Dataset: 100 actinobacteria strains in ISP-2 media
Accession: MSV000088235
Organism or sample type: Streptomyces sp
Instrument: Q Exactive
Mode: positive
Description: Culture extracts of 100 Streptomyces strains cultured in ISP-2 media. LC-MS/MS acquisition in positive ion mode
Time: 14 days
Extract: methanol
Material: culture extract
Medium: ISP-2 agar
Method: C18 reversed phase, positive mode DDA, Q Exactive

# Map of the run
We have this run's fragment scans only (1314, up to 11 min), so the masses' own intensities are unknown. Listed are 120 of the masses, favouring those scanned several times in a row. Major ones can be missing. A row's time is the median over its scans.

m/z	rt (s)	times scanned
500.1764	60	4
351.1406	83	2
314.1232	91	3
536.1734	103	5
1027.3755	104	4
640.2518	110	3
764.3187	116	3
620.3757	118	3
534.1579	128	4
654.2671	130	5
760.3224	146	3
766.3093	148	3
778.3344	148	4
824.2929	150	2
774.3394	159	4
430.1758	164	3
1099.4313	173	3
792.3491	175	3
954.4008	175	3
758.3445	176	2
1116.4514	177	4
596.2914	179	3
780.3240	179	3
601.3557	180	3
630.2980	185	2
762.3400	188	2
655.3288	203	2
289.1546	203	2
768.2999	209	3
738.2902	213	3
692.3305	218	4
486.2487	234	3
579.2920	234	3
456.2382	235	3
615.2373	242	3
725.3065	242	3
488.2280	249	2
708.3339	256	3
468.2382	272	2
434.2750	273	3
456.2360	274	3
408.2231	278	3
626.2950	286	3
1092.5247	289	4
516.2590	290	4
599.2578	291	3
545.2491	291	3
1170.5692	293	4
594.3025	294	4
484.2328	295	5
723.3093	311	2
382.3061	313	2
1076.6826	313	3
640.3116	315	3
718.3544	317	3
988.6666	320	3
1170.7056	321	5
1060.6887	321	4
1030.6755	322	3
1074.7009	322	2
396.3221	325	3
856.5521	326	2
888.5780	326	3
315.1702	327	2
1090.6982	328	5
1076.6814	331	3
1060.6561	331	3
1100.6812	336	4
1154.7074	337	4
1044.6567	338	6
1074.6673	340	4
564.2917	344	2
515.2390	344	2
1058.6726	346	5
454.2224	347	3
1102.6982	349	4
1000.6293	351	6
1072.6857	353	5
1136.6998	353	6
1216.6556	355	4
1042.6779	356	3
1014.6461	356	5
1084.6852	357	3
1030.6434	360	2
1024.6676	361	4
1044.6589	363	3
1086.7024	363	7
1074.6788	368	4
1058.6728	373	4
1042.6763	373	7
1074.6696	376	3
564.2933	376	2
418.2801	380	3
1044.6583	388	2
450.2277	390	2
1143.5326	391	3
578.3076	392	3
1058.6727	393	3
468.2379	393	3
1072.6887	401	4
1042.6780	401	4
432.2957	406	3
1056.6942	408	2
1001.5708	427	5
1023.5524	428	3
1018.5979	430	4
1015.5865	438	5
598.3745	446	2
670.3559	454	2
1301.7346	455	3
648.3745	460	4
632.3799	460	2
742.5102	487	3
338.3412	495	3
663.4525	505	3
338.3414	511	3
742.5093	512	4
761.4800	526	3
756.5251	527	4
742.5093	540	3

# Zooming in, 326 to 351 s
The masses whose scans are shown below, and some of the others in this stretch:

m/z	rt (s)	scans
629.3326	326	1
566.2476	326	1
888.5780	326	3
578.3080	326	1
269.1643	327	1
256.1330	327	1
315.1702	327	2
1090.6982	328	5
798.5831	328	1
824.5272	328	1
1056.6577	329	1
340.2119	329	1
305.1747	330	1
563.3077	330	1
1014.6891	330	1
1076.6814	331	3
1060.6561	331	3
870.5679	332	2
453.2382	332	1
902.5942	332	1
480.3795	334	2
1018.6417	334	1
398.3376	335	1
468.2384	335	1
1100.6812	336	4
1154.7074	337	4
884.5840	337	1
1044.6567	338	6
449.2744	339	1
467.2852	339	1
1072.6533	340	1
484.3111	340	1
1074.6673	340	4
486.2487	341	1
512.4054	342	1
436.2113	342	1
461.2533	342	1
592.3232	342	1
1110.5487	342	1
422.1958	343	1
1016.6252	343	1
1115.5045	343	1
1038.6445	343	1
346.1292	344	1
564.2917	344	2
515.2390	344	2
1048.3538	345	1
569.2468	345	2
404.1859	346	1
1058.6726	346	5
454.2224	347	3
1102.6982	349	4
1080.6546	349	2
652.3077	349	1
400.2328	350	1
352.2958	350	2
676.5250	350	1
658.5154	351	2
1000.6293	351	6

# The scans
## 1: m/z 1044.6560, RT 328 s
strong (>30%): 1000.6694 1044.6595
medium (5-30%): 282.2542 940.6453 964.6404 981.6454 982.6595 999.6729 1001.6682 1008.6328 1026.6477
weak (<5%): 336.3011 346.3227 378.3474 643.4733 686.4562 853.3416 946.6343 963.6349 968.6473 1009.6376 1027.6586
[M+H]+ of C53H93N3O17; a weak lead is Neocopiamycin A, CC(CCCC=CCCCNC(=N)N)CC(C)C1OC(=O)C=CC(C)C(O)CC(O)C(C)C(O)CCC(C)C(O)CC2(O)OC(CC(OC(=O)CC(=O)O)CC(O)CC(O)C(C)C(O)C=CC1C)CC(O)C2O or something close to it. (p = 0.51).
Peak assignments:
- m/z 282.2542 C16H32N3O+
- m/z 336.3011 C20H38N3O+
- m/z 643.4733 C31H67N2O11+
- m/z 940.6453 C50H90N3O13+
- m/z 982.6595 C52H92N3O14+ (CH2O3 lost)
- m/z 1000.6694 C52H94N3O15+ (CO2 lost)
- m/z 1008.6328 C53H90N3O15+ (2 H2O lost)
- m/z 1026.6477 C53H92N3O16+ (H2O lost)
- m/z 1044.6595 C53H94N3O17+ precursor

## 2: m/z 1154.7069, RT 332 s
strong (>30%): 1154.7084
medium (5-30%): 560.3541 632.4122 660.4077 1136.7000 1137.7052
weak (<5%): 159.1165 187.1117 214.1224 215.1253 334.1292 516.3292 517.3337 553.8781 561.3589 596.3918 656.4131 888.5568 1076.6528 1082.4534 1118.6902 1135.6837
Neutral losses: H2O to 1136.7000, 2 H2O to 1118.6902. Low-mass fragments fit 159.1165 C12H15+.

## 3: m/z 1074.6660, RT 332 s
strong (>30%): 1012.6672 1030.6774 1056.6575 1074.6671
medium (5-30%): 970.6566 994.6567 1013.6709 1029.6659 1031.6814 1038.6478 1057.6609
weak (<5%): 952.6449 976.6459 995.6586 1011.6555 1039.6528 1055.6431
Best ion formula, uncertain: C54H96N3O18+. (p = 0.61).
Peak assignments:
- m/z 970.6566 C51H92N3O14+
- m/z 976.6459 C53H90N3O13+
- m/z 994.6567 C53H92N3O14+ (CH4O4 lost)
- m/z 1012.6672 C53H94N3O15+ (CH2O3 lost)
- m/z 1029.6659 C53H95N3O16+•
- m/z 1030.6774 C53H96N3O16+ (CO2 lost)
- m/z 1038.6478 C54H92N3O16+ (2 H2O lost)
- m/z 1056.6575 C54H94N3O17+ (H2O lost)
- m/z 1074.6671 C54H96N3O18+ precursor

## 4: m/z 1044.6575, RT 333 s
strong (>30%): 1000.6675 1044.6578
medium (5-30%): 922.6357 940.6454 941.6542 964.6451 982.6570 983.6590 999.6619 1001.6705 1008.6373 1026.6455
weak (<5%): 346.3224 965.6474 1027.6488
[M+H]+ of C53H93N3O17; a weak lead is Neocopiamycin A, CC(CCCC=CCCCNC(=N)N)CC(C)C1OC(=O)C=CC(C)C(O)CC(O)C(C)C(O)CCC(C)C(O)CC2(O)OC(CC(OC(=O)CC(=O)O)CC(O)CC(O)C(C)C(O)C=CC1C)CC(O)C2O or something close to it. (p = 0.53).
Peak assignments:
- m/z 922.6357 C50H88N3O12+
- m/z 940.6454 C50H90N3O13+
- m/z 964.6451 C52H90N3O13+ (CH4O4 lost)
- m/z 982.6570 C52H92N3O14+ (CH2O3 lost)
- m/z 1000.6675 C52H94N3O15+ (CO2 lost)
- m/z 1008.6373 C53H90N3O15+ (2 H2O lost)
- m/z 1026.6455 C53H92N3O16+ (H2O lost)
- m/z 1044.6578 C53H94N3O17+ precursor
Candidates for C53H93N3O17 [M+H]+, with the chance of each:
- Neocopiamycin A, CC(CCCC=CCCCNC(=N)N)CC(C)C1OC(=O)C=CC(C)C(O)CC(O)C(C)C(O)CCC(C)C(O)CC2(O)OC(CC(OC(=O)CC(=O)O)CC(O)CC(O)C(C)C(O)C=CC1C)CC(O)C2O: 0.45
- CNC(=N)NCCCC=CCCCC(C)CC(C)C1CC=CC(O)C(C)C(O)CC(O)CC(OC(=O)CC(=O)O)CC2CC(O)C(O)C(O)(CC(O)C(C)CCC(O)C(C)C(O)CC(O)C(C)C=CC(=O)O1)O2 (in silico): 0.03
- not listed: 0.52

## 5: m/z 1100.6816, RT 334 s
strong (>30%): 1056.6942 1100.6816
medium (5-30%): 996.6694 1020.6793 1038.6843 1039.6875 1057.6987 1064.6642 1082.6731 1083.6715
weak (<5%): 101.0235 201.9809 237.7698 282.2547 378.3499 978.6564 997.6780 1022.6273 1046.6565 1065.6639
Neutral losses: H2O to 1082.6731, 2 H2O to 1064.6642, CO2 to 1056.6942.

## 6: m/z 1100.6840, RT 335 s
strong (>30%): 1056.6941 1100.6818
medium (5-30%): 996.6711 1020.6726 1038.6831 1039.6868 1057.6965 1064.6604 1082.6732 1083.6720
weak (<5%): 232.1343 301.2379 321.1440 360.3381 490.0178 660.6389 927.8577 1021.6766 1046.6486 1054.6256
Neutral losses: H2O to 1082.6732, 2 H2O to 1064.6604, CO2 to 1056.6941.

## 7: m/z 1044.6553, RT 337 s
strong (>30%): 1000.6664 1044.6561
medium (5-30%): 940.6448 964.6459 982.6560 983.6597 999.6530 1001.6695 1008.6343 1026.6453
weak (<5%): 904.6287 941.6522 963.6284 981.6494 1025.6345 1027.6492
[M+H]+ of C53H93N3O17; a weak lead is Neocopiamycin A, CC(CCCC=CCCCNC(=N)N)CC(C)C1OC(=O)C=CC(C)C(O)CC(O)C(C)C(O)CCC(C)C(O)CC2(O)OC(CC(OC(=O)CC(=O)O)CC(O)CC(O)C(C)C(O)C=CC1C)CC(O)C2O or something close to it. (p = 0.53).
Peak assignments:
- m/z 940.6448 C50H90N3O13+
- m/z 963.6284 C50H91O17+ (C3H3N3 lost)
- m/z 964.6459 C52H90N3O13+ (CH4O4 lost)
- m/z 982.6560 C52H92N3O14+ (CH2O3 lost)
- m/z 1000.6664 C52H94N3O15+ (CO2 lost)
- m/z 1008.6343 C53H90N3O15+ (2 H2O lost)
- m/z 1026.6453 C53H92N3O16+ (H2O lost)
- m/z 1044.6561 C53H94N3O17+ precursor
Candidates for C53H93N3O17 [M+H]+, with the chance of each:
- Neocopiamycin A, CC(CCCC=CCCCNC(=N)N)CC(C)C1OC(=O)C=CC(C)C(O)CC(O)C(C)C(O)CCC(C)C(O)CC2(O)OC(CC(OC(=O)CC(=O)O)CC(O)CC(O)C(C)C(O)C=CC1C)CC(O)C2O: 0.45
- CNC(=N)NCCCC=CCCCC(C)CC(C)C1CC=CC(O)C(C)C(O)CC(O)CC(OC(=O)CC(=O)O)CC2CC(O)C(O)C(O)(CC(O)C(C)CCC(O)C(C)C(O)CC(O)C(C)C=CC(=O)O1)O2 (in silico): 0.03
- not listed: 0.52

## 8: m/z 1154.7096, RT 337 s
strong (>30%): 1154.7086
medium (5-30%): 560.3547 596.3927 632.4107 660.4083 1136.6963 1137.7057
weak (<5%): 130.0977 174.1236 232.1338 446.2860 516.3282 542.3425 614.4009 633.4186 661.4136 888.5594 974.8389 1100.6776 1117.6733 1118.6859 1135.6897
Best ion formula, uncertain: C63H100N3O16+. (p = 0.54).
Peak assignments:
- m/z 130.0977 C5H12N3O+
- m/z 174.1236 C7H16N3O2+
- m/z 232.1338 C14H18NO2+
- m/z 1100.6776 C63H94N3O13+ (3 H2O lost)
- m/z 1118.6859 C63H96N3O14+ (2 H2O lost)
- m/z 1135.6897 C63H97N3O15+•
- m/z 1136.6963 C63H98N3O15+ (H2O lost)
- m/z 1137.7057 C63H99N3O15+•
- m/z 1154.7086 C63H100N3O16+ precursor

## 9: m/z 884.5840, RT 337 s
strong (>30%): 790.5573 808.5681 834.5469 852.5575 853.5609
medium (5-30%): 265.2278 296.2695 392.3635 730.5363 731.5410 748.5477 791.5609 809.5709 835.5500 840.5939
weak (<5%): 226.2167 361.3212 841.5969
Neutral losses: CH4O to 852.5575, CO2 to 840.5939.

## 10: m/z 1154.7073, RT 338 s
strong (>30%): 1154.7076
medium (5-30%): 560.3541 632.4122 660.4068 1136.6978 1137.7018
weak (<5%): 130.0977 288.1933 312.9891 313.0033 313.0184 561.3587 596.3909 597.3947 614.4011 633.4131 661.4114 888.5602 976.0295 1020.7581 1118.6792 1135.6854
Best ion formula, uncertain: C63H100N3O16+.

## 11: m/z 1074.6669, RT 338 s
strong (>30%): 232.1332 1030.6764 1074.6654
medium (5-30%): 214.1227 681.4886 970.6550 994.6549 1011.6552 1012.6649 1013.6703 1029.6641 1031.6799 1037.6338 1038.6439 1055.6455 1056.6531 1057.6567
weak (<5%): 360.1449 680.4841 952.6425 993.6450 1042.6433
Best ion formula, uncertain: C54H96N3O18+. (p = 0.61).
Peak assignments:
- m/z 214.1227 C14H16NO+
- m/z 232.1332 C14H18NO2+
- m/z 680.4841 C37H66N3O8+
- m/z 681.4886 C34H69N2O11+
- m/z 952.6425 C51H90N3O13+
- m/z 970.6550 C51H92N3O14+
- m/z 993.6450 C50H93N2O17+ (C4H3NO lost)
- m/z 994.6549 C53H92N3O14+ (CH4O4 lost)
- m/z 1012.6649 C53H94N3O15+ (CH2O3 lost)
- m/z 1030.6764 C53H96N3O16+ (CO2 lost)
- m/z 1038.6439 C54H92N3O16+ (2 H2O lost)
- m/z 1055.6455 C54H93N3O17+•
- m/z 1056.6531 C54H94N3O17+ (H2O lost)
- m/z 1074.6654 C54H96N3O18+ precursor

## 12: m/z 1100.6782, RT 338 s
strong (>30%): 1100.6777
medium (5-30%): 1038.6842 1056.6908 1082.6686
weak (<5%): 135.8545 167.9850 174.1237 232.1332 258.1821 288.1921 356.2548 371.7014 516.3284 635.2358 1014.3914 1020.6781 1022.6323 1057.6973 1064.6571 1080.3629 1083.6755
Neutral losses: H2O to 1082.6686, 2 H2O to 1064.6571, CO2 to 1056.6908, C6H6 to 1022.6323.

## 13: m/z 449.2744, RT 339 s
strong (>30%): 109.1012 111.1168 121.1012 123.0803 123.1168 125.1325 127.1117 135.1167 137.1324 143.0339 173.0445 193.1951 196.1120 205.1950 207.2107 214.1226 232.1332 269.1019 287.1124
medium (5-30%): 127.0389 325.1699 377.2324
Best ion formula, uncertain: C22H41O9+. Another ion of the same compound would help confirm this. (p = 0.71).
Peak assignments:
- m/z 109.1012 C8H13+
- m/z 111.1168 C8H15+
- m/z 121.1012 C9H13+
- m/z 123.0803 C8H11O+
- m/z 123.1168 C9H15+
- m/z 125.1325 C9H17+
- m/z 127.0389 C6H7O3+
- m/z 127.1117 C8H15O+
- m/z 135.1167 C10H15+
- m/z 137.1324 C10H17+
- m/z 143.0339 C6H7O4+
- m/z 173.0445 C7H9O5+
- m/z 193.1951 C14H25+
- m/z 205.1950 C15H25+
- m/z 207.2107 C15H27+
- m/z 377.2324 C22H33O5+

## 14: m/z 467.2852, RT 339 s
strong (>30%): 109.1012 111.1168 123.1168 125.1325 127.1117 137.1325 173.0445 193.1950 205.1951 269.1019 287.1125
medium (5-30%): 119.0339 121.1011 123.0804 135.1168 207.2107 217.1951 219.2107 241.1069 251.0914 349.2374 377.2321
C22H43O10+; most likely C22H42O10 as [M+H]+. No structure assigned. (p = 0.72).
Peak assignments:
- m/z 109.1012 C8H13+
- m/z 111.1168 C8H15+
- m/z 119.0339 C4H7O4+
- m/z 121.1011 C9H13+
- m/z 123.0804 C8H11O+
- m/z 123.1168 C9H15+
- m/z 125.1325 C9H17+
- m/z 127.1117 C8H15O+
- m/z 135.1168 C10H15+
- m/z 137.1325 C10H17+
- m/z 173.0445 C7H9O5+
- m/z 193.1950 C14H25+
- m/z 205.1951 C15H25+
- m/z 207.2107 C15H27+
- m/z 217.1951 C16H25+
- m/z 219.2107 C16H27+
- m/z 241.1069 C12H17O5+
- m/z 251.0914 C13H15O5+
- m/z 349.2374 C21H33O4+
- m/z 377.2321 C22H33O5+

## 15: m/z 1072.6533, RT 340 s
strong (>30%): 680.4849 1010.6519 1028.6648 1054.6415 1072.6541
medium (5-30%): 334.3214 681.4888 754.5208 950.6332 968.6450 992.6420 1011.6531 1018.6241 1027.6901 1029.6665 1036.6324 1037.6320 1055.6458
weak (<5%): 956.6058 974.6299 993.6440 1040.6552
Neutral losses: H2O to 1054.6415, 2 H2O to 1036.6324, CO2 to 1028.6648.

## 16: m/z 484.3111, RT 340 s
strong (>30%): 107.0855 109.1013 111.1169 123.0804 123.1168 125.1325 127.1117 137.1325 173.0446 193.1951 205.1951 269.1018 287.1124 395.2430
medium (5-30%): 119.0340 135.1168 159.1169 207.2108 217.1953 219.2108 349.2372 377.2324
Comes out with scan 14, and together they fit one molecule, C22H42O10, as [M+H]+ there and [M+NH4]+ here. The ion is then C22H46NO10+.
Peak assignments:
- m/z 107.0855 C8H11+
- m/z 109.1013 C8H13+
- m/z 111.1169 C8H15+
- m/z 119.0340 C4H7O4+
- m/z 123.0804 C8H11O+
- m/z 123.1168 C9H15+
- m/z 125.1325 C9H17+
- m/z 127.1117 C8H15O+
- m/z 135.1168 C10H15+
- m/z 137.1325 C10H17+
- m/z 159.1169 C12H15+
- m/z 173.0446 C7H9O5+
- m/z 193.1951 C14H25+
- m/z 205.1951 C15H25+
- m/z 207.2108 C15H27+
- m/z 217.1953 C16H25+
- m/z 219.2108 C16H27+
- m/z 349.2372 C21H33O4+
- m/z 395.2430 C22H35O6+

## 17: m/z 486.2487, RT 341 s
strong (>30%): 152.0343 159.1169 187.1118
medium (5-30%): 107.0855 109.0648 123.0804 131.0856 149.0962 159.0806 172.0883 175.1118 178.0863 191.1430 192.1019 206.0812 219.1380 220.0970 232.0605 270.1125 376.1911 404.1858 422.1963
Ion formula C27H36NO7+; adduct and structure open. (p = 0.99).
Peak assignments:
- m/z 107.0855 C8H11+
- m/z 109.0648 C7H9O+
- m/z 123.0804 C8H11O+
- m/z 131.0856 C10H11+
- m/z 149.0962 C10H13O+
- m/z 152.0343 C7H6NO3+
- m/z 159.0806 C11H11O+
- m/z 159.1169 C12H15+
- m/z 172.0883 C12H12O+•
- m/z 175.1118 C12H15O+
- m/z 178.0863 C10H12NO2+
- m/z 187.1118 C13H15O+
- m/z 191.1430 C13H19O+
- m/z 192.1019 C11H14NO2+
- m/z 206.0812 C11H12NO3+
- m/z 219.1380 C14H19O2+
- m/z 220.0970 C12H14NO3+
- m/z 232.0605 C12H10NO4+
- m/z 270.1125 C16H16NO3+
- m/z 376.1911 C24H26NO3+
- m/z 404.1858 C25H26NO4+
- m/z 422.1963 C25H28NO5+

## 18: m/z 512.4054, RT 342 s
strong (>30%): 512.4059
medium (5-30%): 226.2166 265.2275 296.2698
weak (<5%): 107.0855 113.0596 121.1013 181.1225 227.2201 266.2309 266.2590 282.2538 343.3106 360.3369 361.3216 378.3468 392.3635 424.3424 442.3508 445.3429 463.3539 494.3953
Best ion formula, uncertain: C28H54N3O5+. (p = 0.65).
Peak assignments:
- m/z 107.0855 C8H11+
- m/z 113.0596 C6H9O2+
- m/z 121.1013 C9H13+
- m/z 181.1225 C11H17O2+
- m/z 226.2166 C14H28NO+
- m/z 265.2275 C16H29N2O+
- m/z 266.2590 C16H32N3+
- m/z 282.2538 C16H32N3O+
- m/z 296.2698 C17H34N3O+
- m/z 360.3369 C23H42N3+
- m/z 361.3216 C23H41N2O+
- m/z 378.3468 C23H44N3O+
- m/z 392.3635 C24H46N3O+
- m/z 424.3424 C25H46NO4+ (C3H8N2O lost)
- m/z 442.3508 C25H48NO5+ (C3H6N2 lost)
- m/z 445.3429 C27H45N2O3+
- m/z 463.3539 C27H47N2O4+
- m/z 494.3953 C28H52N3O4+ (H2O lost)
- m/z 512.4059 C28H54N3O5+ precursor

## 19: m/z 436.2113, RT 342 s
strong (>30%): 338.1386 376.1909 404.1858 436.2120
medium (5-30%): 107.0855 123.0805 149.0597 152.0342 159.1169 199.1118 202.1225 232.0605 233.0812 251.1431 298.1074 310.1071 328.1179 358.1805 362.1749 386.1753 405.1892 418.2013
Ion formula C26H30NO5+; adduct and structure open. (p = 1.00).
Peak assignments:
- m/z 107.0855 C8H11+
- m/z 123.0805 C8H11O+
- m/z 149.0597 C9H9O2+
- m/z 152.0342 C7H6NO3+
- m/z 159.1169 C12H15+
- m/z 199.1118 C14H15O+
- m/z 202.1225 C13H16NO+
- m/z 232.0605 C12H10NO4+
- m/z 233.0812 C13H13O4+
- m/z 251.1431 C18H19O+
- m/z 298.1074 C17H16NO4+
- m/z 310.1071 C18H16NO4+
- m/z 328.1179 C18H18NO5+
- m/z 338.1386 C20H20NO4+ (C6H10O lost)
- m/z 358.1805 C24H24NO2+ (C2H6O3 lost)
- m/z 362.1749 C23H24NO3+ (C3H6O2 lost)
- m/z 376.1909 C24H26NO3+ (C2H4O2 lost)
- m/z 386.1753 C25H24NO3+
- m/z 404.1858 C25H26NO4+ (CH4O lost)
- m/z 418.2013 C26H28NO4+ (H2O lost)
- m/z 436.2120 C26H30NO5+ precursor

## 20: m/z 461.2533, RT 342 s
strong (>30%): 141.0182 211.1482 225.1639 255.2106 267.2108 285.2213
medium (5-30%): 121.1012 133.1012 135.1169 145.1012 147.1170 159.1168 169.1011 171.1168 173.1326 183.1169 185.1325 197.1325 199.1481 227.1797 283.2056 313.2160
Best ion formula, uncertain: C26H37O7+. (p = 0.85).
Peak assignments:
- m/z 121.1012 C9H13+
- m/z 133.1012 C10H13+
- m/z 135.1169 C10H15+
- m/z 141.0182 C6H5O4+
- m/z 145.1012 C11H13+
- m/z 147.1170 C11H15+
- m/z 159.1168 C12H15+
- m/z 169.1011 C13H13+
- m/z 171.1168 C13H15+
- m/z 173.1326 C13H17+
- m/z 183.1169 C14H15+
- m/z 185.1325 C14H17+
- m/z 197.1325 C15H17+
- m/z 199.1481 C15H19+
- m/z 211.1482 C16H19+
- m/z 225.1639 C17H21+
- m/z 227.1797 C17H23+
- m/z 255.2106 C19H27+
- m/z 267.2108 C20H27+
- m/z 283.2056 C20H27O+
- m/z 285.2213 C20H29O+
- m/z 313.2160 C21H29O2+

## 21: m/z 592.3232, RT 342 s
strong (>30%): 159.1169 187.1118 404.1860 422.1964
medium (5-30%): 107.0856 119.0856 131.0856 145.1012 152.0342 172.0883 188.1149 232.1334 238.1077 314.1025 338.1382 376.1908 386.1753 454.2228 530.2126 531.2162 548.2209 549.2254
C30H46N3O9+; most likely C30H42N2O9 as [M+NH4]+. No structure assigned. (p = 0.76).
Peak assignments:
- m/z 107.0856 C8H11+
- m/z 119.0856 C9H11+
- m/z 131.0856 C10H11+
- m/z 145.1012 C11H13+
- m/z 152.0342 C7H6NO3+
- m/z 159.1169 C12H15+
- m/z 172.0883 C12H12O+•
- m/z 187.1118 C13H15O+
- m/z 232.1334 C14H18NO2+
- m/z 238.1077 C12H16NO4+
- m/z 314.1025 C17H16NO5+
Candidates for C30H42N2O9 [M+NH4]+, with the chance of each:
- Herbimycin, COC1C=CC=C(C)C(=O)NC2=CC(=O)C=C(C2=O)C(OC)C(C)CC(OC)C(OC)C(C)C=C(C)C1OC(N)=O: 0.17
- not listed: 0.83

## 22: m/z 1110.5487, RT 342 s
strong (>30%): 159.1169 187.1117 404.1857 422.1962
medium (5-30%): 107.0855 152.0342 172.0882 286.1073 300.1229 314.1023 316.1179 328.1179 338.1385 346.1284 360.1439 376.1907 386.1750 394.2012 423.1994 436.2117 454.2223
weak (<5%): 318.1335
C56H80N5O18+; most likely C28H38N2O9 as [2M+NH4]+. No structure assigned. Another ion of the same compound would help confirm this. (p = 0.80).
Peak assignments:
- m/z 107.0855 C8H11+
- m/z 152.0342 C7H6NO3+
- m/z 159.1169 C12H15+
- m/z 187.1117 C13H15O+

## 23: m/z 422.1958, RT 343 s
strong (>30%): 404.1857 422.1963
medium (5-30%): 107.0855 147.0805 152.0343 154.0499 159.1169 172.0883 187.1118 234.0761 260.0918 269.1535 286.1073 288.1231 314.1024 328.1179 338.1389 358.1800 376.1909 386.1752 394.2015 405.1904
Ion formula C25H28NO5+; adduct and structure open. (p = 1.00).
Peak assignments:
- m/z 107.0855 C8H11+
- m/z 147.0805 C10H11O+
- m/z 152.0343 C7H6NO3+
- m/z 154.0499 C7H8NO3+
- m/z 159.1169 C12H15+
- m/z 172.0883 C12H12O+•
- m/z 187.1118 C13H15O+
- m/z 234.0761 C12H12NO4+
- m/z 260.0918 C14H14NO4+
- m/z 269.1535 C18H21O2+
- m/z 286.1073 C16H16NO4+
- m/z 288.1231 C16H18NO4+
- m/z 314.1024 C17H16NO5+
- m/z 328.1179 C18H18NO5+ (C7H10 lost)
- m/z 338.1389 C20H20NO4+ (C5H8O lost)
- m/z 358.1800 C24H24NO2+ (CH2O2 + H2O lost)
- m/z 376.1909 C24H26NO3+ (CH2O2 lost)
- m/z 386.1752 C25H24NO3+ (2 H2O lost)
- m/z 394.2015 C24H28NO4+ (CO lost)
- m/z 404.1857 C25H26NO4+ (H2O lost)
- m/z 422.1963 C25H28NO5+ precursor

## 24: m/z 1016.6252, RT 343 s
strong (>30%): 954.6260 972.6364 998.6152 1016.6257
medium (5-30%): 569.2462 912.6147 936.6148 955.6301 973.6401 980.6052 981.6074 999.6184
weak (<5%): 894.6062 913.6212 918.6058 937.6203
C51H90N3O17+; most likely C51H89N3O17 as [M+H]+. No structure assigned. (p = 0.80). Class: Macrolides and analogues.
Peak assignments:
- m/z 912.6147 C48H86N3O13+
- m/z 936.6148 C50H86N3O13+ (CH4O4 lost)
- m/z 954.6260 C50H88N3O14+ (CH2O3 lost)
- m/z 972.6364 C50H90N3O15+ (CO2 lost)
- m/z 980.6052 C51H86N3O15+ (2 H2O lost)
- m/z 998.6152 C51H88N3O16+ (H2O lost)
- m/z 1016.6257 C51H90N3O17+ precursor

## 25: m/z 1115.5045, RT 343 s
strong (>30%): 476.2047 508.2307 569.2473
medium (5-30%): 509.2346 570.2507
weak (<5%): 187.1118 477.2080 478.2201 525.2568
Appears at about the same time as scan 22, and together they fit one molecule, C28H38N2O9, as [2M+NH4]+ there and [2M+Na]+ here. So this ion is probably C56H76N4NaO18+.

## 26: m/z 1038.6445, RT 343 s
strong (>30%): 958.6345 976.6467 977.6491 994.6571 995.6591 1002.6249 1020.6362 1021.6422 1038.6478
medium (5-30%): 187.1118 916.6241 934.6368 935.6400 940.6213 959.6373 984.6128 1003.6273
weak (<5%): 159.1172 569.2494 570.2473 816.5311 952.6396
Neutral losses: H2O to 1020.6362, 2 H2O to 1002.6249, CO2 to 994.6571.

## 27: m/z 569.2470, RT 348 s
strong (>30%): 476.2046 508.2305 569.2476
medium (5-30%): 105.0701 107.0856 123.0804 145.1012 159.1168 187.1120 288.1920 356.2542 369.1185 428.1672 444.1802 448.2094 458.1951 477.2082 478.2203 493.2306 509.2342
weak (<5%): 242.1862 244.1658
[M+Na]+ of C28H38N2O9; a weak lead is 17-O-Demethylgeldanamycin, COC1C=CC=C(C)C(=O)NC2=CC(=O)C(O)=C(CC(C)CC(OC)C(O)C(C)C=C(C)C1OC(N)=O)C2=O or something close to it. (p = 0.51).
Peak assignments:
- m/z 105.0701 C8H9+
- m/z 107.0856 C8H11+
- m/z 123.0804 C8H11O+
- m/z 145.1012 C11H13+
- m/z 159.1168 C12H15+
- m/z 187.1120 C13H15O+
- m/z 244.1658 C14H23NNaO+
- m/z 288.1920 C16H27NNaO2+
- m/z 369.1185 C17H21O9+
- m/z 428.1672 C21H27NNaO7+
- m/z 508.2305 C27H35NNaO7+ (CH3NO2 lost)
- m/z 569.2476 C28H38N2NaO9+ precursor
Candidates for C28H38N2O9 [M+Na]+, with the chance of each:
- 17-O-Demethylgeldanamycin, COC1C=CC=C(C)C(=O)NC2=CC(=O)C(O)=C(CC(C)CC(OC)C(O)C(C)C=C(C)C1OC(N)=O)C2=O: 0.24
- COC1CCC=C(C)C(=O)NC2=CC(=O)C(=O)C(=C2O)C2OC(C(C)C=C(C)C1OC(N)=O)C(OC)CC2C: 0.05
- not listed: 0.71

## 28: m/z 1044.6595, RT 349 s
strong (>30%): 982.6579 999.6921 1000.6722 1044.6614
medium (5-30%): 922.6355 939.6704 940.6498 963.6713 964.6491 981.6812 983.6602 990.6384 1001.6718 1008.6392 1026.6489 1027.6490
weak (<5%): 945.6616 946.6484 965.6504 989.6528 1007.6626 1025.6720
[M+H]+ of C53H93N3O17; a weak lead is Neocopiamycin A, CC(CCCC=CCCCNC(=N)N)CC(C)C1OC(=O)C=CC(C)C(O)CC(O)C(C)C(O)CCC(C)C(O)CC2(O)OC(CC(OC(=O)CC(=O)O)CC(O)CC(O)C(C)C(O)C=CC1C)CC(O)C2O or something close to it. (p = 0.52). Class: Macrolides and analogues.
Peak assignments:
- m/z 922.6355 C50H88N3O12+
- m/z 939.6704 C51H93N3O12+•
- m/z 940.6498 C50H90N3O13+
- m/z 945.6616 C50H93N2O14+ (C3HNO3 lost)
- m/z 946.6484 C50H92NO15+ (C3H2N2O2 lost)
- m/z 964.6491 C52H90N3O13+ (CH4O4 lost)
- m/z 982.6579 C52H92N3O14+ (CH2O3 lost)
- m/z 989.6528 C51H93N2O16+ (C2HNO lost)
- m/z 990.6384 C51H92NO17+ (C2H2N2 lost)
- m/z 1000.6722 C52H94N3O15+ (CO2 lost)
- m/z 1008.6392 C53H90N3O15+ (2 H2O lost)
- m/z 1026.6489 C53H92N3O16+ (H2O lost)
- m/z 1044.6614 C53H94N3O17+ precursor
Candidates for C53H93N3O17 [M+H]+, with the chance of each:
- Neocopiamycin A, CC(CCCC=CCCCNC(=N)N)CC(C)C1OC(=O)C=CC(C)C(O)CC(O)C(C)C(O)CCC(C)C(O)CC2(O)OC(CC(OC(=O)CC(=O)O)CC(O)CC(O)C(C)C(O)C=CC1C)CC(O)C2O: 0.45
- CNC(=N)NCCCC=CCCCC(C)CC(C)C1CC=CC(O)C(C)C(O)CC(O)CC(OC(=O)CC(=O)O)CC2CC(O)C(O)C(O)(CC(O)C(C)CCC(O)C(C)C(O)CC(O)C(C)C=CC(=O)O1)O2 (in silico): 0.03
- not listed: 0.52

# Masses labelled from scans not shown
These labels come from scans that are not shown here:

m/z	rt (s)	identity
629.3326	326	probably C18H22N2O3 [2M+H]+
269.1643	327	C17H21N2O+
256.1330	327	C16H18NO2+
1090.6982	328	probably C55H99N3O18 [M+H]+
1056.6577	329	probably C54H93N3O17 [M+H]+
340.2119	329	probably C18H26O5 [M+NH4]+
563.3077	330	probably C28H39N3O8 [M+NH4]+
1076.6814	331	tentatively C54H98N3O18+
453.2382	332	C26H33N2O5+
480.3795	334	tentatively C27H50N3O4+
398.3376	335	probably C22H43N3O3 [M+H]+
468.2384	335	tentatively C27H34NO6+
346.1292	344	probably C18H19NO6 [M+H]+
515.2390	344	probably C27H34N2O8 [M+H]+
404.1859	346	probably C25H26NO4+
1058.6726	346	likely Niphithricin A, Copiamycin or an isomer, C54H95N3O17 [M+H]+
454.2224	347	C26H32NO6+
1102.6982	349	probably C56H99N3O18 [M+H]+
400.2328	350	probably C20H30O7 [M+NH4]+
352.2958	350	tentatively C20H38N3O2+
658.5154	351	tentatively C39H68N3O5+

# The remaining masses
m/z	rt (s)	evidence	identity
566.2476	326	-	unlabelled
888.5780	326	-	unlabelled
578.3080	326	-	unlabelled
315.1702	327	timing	probably [M+H]+ of the molecule that gives 629.3326 (C18H22N2O3)
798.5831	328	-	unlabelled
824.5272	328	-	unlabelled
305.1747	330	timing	probably [M+H-H2O]+ of the molecule that gives 340.2119 (C18H26O5)
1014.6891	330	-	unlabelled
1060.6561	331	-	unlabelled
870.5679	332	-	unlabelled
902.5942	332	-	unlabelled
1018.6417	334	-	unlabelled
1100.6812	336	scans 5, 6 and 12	unlabelled
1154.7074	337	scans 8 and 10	tentatively C63H100N3O16+
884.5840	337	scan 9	unlabelled
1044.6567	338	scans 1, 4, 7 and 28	tentatively Neocopiamycin A or an isomer, C53H93N3O17 [M+H]+
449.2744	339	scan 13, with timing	probably [M+H-H2O]+ of the molecule that gives 467.2852 (C22H42O10)
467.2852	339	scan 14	probably C22H42O10 [M+H]+
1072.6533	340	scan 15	unlabelled
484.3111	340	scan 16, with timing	probably [M+NH4]+ of the molecule that gives 467.2852 (C22H42O10)
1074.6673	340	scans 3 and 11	tentatively C54H96N3O18+
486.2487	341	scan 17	C27H36NO7+
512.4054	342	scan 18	tentatively C28H54N3O5+
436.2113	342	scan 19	C26H30NO5+
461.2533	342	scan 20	tentatively C26H37O7+
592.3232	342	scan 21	probably C30H42N2O9 [M+NH4]+
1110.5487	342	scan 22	probably C28H38N2O9 [2M+NH4]+
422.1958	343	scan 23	C25H28NO5+
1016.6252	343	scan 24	probably C51H89N3O17 [M+H]+
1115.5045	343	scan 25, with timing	probably [2M+Na]+ of the molecule that gives 569.2468 (tentatively 17-O-Demethylgeldanamycin or an isomer)
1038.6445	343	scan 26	unlabelled
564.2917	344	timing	probably [M+NH4]+ of the molecule that gives 569.2468 (tentatively 17-O-Demethylgeldanamycin or an isomer)
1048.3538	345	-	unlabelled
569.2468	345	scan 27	tentatively 17-O-Demethylgeldanamycin or an isomer, C28H38N2O9 [M+Na]+
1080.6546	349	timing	probably [M+Na]+ of the molecule that gives 1058.6726 (likely Niphithricin A, Copiamycin or an isomer)
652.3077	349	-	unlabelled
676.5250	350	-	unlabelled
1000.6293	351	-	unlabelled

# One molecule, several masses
- At 326 s, 2 masses probably come from one molecule, C18H22N2O3: 629.3326 [2M+H]+ and 315.1702 [M+H]+.
- At 329 s, 2 masses probably come from one molecule, C18H26O5: 340.2119 [M+NH4]+ and 305.1747 [M+H-H2O]+.
- At 339 s, 3 masses probably come from one molecule, C22H42O10: 467.2852 [M+H]+, 484.3111 [M+NH4]+ and 449.2744 [M+H-H2O]+.
- At 345 s, 3 masses probably come from one molecule, tentatively 17-O-Demethylgeldanamycin or an isomer (C28H38N2O9): 569.2468 [M+Na]+, 564.2917 [M+NH4]+ and 1115.5045 [2M+Na]+.
- At 346 s, 2 masses probably come from one molecule, likely Niphithricin A, Copiamycin or an isomer (C54H95N3O17): 1058.6726 [M+H]+ and 1080.6546 [M+Na]+.